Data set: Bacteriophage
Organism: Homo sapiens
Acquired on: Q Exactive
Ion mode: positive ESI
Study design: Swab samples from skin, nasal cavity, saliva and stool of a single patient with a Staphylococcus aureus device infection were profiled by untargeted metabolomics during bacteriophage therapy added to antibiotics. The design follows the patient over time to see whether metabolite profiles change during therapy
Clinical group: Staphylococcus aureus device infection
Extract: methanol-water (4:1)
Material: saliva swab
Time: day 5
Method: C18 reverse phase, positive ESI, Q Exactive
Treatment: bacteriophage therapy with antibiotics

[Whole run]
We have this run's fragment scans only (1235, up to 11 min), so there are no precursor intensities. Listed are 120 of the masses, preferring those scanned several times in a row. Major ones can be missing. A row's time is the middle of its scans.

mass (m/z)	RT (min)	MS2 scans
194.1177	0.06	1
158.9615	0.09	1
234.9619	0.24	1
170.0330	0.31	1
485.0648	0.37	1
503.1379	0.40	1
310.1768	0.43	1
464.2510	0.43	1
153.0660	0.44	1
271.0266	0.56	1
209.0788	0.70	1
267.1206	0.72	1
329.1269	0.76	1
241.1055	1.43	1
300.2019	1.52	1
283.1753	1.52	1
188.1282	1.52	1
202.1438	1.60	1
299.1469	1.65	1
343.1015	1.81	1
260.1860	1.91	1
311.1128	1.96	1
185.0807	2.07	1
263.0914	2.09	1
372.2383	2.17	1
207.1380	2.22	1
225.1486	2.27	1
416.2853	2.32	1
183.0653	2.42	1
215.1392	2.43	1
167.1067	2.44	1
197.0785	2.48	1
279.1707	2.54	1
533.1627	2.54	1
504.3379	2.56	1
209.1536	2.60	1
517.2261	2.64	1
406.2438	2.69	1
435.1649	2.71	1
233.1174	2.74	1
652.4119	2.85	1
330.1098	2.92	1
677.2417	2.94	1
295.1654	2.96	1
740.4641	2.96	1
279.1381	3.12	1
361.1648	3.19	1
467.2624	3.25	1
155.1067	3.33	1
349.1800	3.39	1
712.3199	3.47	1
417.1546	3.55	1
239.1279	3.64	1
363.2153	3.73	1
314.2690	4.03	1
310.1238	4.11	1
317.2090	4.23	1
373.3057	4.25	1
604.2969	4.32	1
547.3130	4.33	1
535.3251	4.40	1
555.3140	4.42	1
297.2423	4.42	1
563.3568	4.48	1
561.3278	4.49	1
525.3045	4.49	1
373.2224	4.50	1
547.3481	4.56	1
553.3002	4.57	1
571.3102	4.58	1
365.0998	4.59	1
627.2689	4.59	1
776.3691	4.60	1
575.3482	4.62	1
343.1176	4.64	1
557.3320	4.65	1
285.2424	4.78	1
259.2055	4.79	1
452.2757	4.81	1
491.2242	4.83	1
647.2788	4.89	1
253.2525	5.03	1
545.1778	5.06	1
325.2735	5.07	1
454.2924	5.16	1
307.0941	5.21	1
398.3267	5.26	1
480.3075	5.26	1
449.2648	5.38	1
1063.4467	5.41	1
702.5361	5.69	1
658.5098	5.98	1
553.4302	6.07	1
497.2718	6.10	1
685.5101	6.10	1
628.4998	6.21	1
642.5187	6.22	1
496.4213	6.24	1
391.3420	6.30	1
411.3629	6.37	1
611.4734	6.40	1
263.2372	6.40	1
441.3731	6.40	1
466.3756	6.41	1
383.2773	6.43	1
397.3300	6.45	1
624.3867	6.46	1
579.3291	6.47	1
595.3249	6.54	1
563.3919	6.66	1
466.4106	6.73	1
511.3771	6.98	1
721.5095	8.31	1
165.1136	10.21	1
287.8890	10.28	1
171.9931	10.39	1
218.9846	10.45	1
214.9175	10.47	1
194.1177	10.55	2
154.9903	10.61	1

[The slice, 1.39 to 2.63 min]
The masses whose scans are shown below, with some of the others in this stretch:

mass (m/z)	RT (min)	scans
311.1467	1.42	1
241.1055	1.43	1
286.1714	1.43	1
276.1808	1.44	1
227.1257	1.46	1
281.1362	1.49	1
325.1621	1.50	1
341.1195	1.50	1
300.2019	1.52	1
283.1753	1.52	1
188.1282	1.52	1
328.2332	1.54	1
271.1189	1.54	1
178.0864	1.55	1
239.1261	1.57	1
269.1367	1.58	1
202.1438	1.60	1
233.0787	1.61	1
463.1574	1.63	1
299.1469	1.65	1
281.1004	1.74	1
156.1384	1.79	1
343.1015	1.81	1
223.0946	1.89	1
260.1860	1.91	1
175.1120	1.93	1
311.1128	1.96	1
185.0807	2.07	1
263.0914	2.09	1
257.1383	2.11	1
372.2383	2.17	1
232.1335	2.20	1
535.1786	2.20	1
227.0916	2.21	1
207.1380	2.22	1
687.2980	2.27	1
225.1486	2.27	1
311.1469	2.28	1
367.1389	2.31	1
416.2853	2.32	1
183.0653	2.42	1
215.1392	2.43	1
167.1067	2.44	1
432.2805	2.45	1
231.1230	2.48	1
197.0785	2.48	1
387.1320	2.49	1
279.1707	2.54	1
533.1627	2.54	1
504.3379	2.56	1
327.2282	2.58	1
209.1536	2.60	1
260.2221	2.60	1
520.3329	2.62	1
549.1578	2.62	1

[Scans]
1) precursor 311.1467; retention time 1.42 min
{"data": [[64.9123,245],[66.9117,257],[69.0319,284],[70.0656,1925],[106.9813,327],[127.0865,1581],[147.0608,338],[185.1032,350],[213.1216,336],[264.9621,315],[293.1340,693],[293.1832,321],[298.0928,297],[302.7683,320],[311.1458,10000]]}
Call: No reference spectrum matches. No confident formula. Low-mass fragments fit 127.0865 C6H11N2O+, 70.0656 C4H8N+.

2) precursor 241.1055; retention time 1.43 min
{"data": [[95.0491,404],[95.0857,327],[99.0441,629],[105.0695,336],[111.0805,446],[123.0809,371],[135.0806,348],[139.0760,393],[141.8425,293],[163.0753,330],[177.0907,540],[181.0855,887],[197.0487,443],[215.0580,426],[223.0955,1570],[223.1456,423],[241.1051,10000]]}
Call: Best ion formula, uncertain: C10H18NaO5+. This scan alone may not settle the call.

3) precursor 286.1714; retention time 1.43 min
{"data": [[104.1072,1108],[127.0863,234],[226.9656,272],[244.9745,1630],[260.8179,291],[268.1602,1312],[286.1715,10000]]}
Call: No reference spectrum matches. No confident formula. Neutral losses: H2O to 268.1602.

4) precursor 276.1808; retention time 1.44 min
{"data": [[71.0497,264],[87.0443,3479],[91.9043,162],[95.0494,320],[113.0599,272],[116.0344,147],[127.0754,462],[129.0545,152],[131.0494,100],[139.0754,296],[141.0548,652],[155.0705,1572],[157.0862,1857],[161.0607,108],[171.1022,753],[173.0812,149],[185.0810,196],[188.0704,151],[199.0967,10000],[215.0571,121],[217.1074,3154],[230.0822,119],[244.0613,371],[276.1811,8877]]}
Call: Assigned ions: 199.0967 C10H15O4+, 87.0443 C4H7O2+. Ion C13H26NO5+, likely [M]+ of C13H26NO5; structure open.
Structure candidates for C13H26NO5 [M]+, most likely first:
C[N+](C)(C)CCOC(=O)CC(O)CCCCC(=O)O (in silico): 0.13
something else: 0.87

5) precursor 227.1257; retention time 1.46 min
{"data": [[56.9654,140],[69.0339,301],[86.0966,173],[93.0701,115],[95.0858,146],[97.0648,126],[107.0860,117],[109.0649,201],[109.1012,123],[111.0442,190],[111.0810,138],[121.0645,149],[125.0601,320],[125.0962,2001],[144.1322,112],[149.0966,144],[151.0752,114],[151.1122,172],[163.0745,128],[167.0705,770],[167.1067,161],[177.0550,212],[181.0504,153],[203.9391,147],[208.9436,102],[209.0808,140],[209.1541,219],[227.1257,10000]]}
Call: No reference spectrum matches. No confident formula. Low-mass fragments fit 167.0705 C9H11O3+, 121.0645 C8H9O+, 86.0966 C5H12N+.

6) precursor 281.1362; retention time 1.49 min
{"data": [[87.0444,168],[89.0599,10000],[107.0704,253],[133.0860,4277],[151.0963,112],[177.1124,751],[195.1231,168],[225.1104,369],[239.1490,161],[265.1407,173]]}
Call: Ion formula C13H22NaO5+; adduct and structure open. This ion alone may not settle the call.

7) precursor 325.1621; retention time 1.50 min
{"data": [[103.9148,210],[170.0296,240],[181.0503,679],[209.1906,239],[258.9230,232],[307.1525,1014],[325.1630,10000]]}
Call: Best ion formula, uncertain: C15H26NaO6+.

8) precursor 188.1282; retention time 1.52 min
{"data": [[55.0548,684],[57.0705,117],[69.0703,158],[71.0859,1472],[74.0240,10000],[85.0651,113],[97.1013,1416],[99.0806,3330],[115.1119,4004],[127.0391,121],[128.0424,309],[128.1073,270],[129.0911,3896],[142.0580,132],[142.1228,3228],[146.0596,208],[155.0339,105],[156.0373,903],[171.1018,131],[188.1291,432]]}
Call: Peaks explained: 129.0911 C7H13O2+, 115.1119 C7H15O+, 74.0240 C2H4NO2+. Tentatively 2-amino-4-oxononanoic acid, CCCCCC(=O)CC(N)C(=O)O (C9H17NO3, [M+H]+). Class: Carboxylic acids and derivatives.
Structure candidates for C9H17NO3 [M+H]+, most likely first:
2-amino-4-oxononanoic acid, CCCCCC(=O)CC(N)C(=O)O: 0.68
something else: 0.32

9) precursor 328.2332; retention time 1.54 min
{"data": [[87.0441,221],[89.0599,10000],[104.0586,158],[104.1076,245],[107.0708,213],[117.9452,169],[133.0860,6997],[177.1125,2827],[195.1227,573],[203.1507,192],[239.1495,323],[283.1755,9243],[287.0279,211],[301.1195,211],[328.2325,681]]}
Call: Fragments: 283.1755 C12H27O7+, 133.0860 C6H13O3+, 89.0599 C4H9O2+. Tentatively CCOCCOCCOCCOCCOCCOCCO (C14H30O7, [M+NH4]+). Class: Organooxygen compounds.
Structure candidates for C14H30O7 [M+NH4]+, most likely first:
CCOCCOCCOCCOCCOCCOCCO: 0.63
something else: 0.37

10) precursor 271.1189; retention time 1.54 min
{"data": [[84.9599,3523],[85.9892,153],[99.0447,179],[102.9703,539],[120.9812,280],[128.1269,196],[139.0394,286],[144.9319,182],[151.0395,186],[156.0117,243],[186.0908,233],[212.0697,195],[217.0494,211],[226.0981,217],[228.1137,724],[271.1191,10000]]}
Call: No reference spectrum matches. No confident formula. Neutral losses: HNCO to 228.1137. Low-mass fragments fit 139.0394 C7H7O3+, 99.0447 C5H7O2+.

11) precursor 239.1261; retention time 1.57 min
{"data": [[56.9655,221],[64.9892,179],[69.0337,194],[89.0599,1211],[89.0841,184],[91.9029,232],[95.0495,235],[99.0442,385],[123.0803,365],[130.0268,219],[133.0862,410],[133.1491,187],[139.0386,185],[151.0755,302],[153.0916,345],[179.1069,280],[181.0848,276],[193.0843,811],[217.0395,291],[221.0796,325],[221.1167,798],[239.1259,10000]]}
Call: Ion C11H20NaO4+, likely [M+Na]+ of C11H20O4; structure open. This scan alone may not settle the call.

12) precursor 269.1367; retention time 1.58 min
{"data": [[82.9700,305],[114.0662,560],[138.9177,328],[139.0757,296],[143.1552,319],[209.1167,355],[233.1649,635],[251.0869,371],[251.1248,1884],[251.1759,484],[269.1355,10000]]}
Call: Best ion formula, uncertain: C12H22NaO5+. This scan alone may not settle the call.

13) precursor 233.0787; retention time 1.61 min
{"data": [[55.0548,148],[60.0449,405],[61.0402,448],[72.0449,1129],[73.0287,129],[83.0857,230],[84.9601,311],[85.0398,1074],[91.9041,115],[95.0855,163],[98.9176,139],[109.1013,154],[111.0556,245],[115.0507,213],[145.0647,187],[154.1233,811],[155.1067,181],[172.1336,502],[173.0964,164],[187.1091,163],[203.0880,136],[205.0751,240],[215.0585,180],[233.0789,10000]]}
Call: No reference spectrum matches. No confident formula. Low-mass fragments fit 111.0556 C5H7N2O+, 85.0398 C3H5N2O+, 83.0857 C6H11+, 72.0449 C3H6NO+, 60.0449 C2H6NO+.

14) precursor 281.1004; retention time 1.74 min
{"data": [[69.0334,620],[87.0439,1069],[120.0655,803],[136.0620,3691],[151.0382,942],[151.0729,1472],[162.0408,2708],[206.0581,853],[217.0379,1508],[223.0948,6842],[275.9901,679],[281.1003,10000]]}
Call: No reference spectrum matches. No confident formula. Low-mass fragments fit 162.0408 C6H4N5O+, 136.0620 C5H6N5+, 120.0655 C4H10NO3+, 87.0439 C4H7O2+, 69.0334 C4H5O+.

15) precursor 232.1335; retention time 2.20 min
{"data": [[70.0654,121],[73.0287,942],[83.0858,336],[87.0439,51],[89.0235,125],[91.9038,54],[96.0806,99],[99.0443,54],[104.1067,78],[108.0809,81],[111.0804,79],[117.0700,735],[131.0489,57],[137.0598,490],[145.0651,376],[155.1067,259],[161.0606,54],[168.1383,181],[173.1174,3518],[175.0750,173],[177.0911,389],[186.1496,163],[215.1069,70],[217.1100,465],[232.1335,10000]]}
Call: Peaks explained: 177.0911 C11H13O2+, 137.0598 C8H9O2+, 117.0700 C9H9+, 73.0287 C3H5O2+. Best ion formula, uncertain: C14H18NO2+.

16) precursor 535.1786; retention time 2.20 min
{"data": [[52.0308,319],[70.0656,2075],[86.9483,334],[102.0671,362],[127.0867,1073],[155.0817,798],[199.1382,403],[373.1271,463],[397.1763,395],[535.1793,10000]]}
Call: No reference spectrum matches. No confident formula. Neutral losses: C6H10O5 to 373.1271. Low-mass fragments fit 155.0817 C7H11N2O2+, 127.0867 C6H11N2O+, 70.0656 C4H8N+.

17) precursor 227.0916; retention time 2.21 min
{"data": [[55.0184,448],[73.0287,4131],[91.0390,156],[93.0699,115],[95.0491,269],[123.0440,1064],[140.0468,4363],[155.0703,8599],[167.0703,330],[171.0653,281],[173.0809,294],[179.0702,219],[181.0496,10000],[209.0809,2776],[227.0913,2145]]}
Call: Assigned ions: 181.0496 C9H9O4+, 155.0703 C8H11O3+, 73.0287 C3H5O2+. [M+H]+ of C11H14O5, probably COc1cc(C(=O)CCO)cc(OC)c1O. Class: Organooxygen compounds.
Structure candidates for C11H14O5 [M+H]+, most likely first:
COc1cc(C(=O)CCO)cc(OC)c1O: 0.73
something else: 0.27

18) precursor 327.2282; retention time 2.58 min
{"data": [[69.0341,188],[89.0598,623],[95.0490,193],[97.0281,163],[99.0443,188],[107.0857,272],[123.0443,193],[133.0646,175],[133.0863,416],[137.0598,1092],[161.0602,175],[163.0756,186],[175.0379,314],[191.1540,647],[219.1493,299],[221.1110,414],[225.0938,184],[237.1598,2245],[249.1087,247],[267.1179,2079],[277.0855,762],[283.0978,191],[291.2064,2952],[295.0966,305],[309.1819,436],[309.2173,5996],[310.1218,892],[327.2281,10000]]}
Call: Peaks explained: 309.2173 C17H29N2O3+, 291.2064 C17H27N2O2+, 237.1598 C13H21N2O2+, 191.1540 C12H19N2+, 137.0598 C8H9O2+, 107.0857 C8H11+. Best ion formula, uncertain: C17H31N2O4+.

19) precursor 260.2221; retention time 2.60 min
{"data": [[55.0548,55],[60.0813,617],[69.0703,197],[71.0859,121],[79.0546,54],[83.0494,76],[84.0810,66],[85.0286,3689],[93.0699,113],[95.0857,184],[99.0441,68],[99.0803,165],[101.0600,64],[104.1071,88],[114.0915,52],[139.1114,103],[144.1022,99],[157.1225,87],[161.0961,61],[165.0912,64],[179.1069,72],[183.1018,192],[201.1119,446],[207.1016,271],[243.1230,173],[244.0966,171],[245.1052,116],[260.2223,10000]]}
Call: Assigned product ions: 85.0286 C4H5O2+, 69.0703 C5H9+, 60.0813 C3H10N+. Best ion formula, uncertain: C14H30NO3+.

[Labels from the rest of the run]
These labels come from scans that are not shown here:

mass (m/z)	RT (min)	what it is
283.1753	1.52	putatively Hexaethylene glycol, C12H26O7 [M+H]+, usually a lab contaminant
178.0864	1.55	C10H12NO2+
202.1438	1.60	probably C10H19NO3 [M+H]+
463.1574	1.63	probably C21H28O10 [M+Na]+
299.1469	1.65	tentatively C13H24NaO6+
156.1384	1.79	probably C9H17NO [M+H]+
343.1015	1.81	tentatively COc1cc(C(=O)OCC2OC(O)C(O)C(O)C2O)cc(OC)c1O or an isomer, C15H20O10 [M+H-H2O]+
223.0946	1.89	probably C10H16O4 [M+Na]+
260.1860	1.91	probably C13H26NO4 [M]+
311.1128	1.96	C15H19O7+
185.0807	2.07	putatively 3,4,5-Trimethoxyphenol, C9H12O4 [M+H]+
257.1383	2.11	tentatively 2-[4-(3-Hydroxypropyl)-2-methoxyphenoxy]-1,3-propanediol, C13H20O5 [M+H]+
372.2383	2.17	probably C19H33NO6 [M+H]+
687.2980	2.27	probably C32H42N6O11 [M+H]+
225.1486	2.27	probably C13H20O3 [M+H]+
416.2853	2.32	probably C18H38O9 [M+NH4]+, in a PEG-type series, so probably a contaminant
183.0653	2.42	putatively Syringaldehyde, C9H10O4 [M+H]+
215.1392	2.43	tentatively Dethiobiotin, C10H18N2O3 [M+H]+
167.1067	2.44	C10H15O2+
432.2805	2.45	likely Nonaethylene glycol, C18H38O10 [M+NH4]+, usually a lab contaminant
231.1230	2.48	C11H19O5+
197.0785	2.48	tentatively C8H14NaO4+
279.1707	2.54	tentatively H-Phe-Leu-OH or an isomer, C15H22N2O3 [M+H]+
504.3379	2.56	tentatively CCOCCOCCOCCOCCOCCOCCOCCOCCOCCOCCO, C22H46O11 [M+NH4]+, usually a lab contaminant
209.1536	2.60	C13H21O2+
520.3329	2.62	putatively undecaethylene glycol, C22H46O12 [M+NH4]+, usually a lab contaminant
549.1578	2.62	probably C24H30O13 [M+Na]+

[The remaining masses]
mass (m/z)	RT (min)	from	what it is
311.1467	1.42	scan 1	unknown
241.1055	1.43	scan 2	tentatively C10H18NaO5+
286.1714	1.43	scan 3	unknown
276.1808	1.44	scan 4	probably C13H26NO5 [M]+
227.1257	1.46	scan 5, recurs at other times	unknown (perhaps background, or a peak's tail)
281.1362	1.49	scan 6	probably C13H22NaO5+
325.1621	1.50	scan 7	tentatively C15H26NaO6+
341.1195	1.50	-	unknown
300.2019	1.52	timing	probably [M+NH4]+ of the molecule that gives 283.1753 (putatively Hexaethylene glycol), usually a lab contaminant
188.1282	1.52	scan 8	tentatively 2-amino-4-oxononanoic acid, C9H17NO3 [M+H]+
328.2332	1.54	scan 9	tentatively CCOCCOCCOCCOCCOCCOCCO, C14H30O7 [M+NH4]+, usually a lab contaminant
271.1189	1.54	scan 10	unknown
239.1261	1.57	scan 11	probably C11H20O4 [M+Na]+
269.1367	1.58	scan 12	tentatively C12H22NaO5+
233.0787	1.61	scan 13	unknown
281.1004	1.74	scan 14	unknown
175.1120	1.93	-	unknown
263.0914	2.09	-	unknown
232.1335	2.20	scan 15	tentatively C14H18NO2+
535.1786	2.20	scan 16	unknown
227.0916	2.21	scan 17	likely COc1cc(C(=O)CCO)cc(OC)c1O, C11H14O5 [M+H]+
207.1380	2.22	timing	probably [M+H-H2O]+ of the molecule that gives 225.1486 (C13H20O3)
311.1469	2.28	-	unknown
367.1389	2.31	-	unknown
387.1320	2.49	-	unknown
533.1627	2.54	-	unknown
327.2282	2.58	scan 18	tentatively C17H31N2O4+
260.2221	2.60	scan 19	tentatively C14H30NO3+

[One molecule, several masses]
- At 1.52 min, 2 masses probably come from one molecule, putatively Hexaethylene glycol (C12H26O7), usually a lab contaminant: 283.1753 [M+H]+ and 300.2019 [M+NH4]+.
- At 2.27 min, 2 masses probably come from one molecule, C13H20O3: 225.1486 [M+H]+ and 207.1380 [M+H-H2O]+.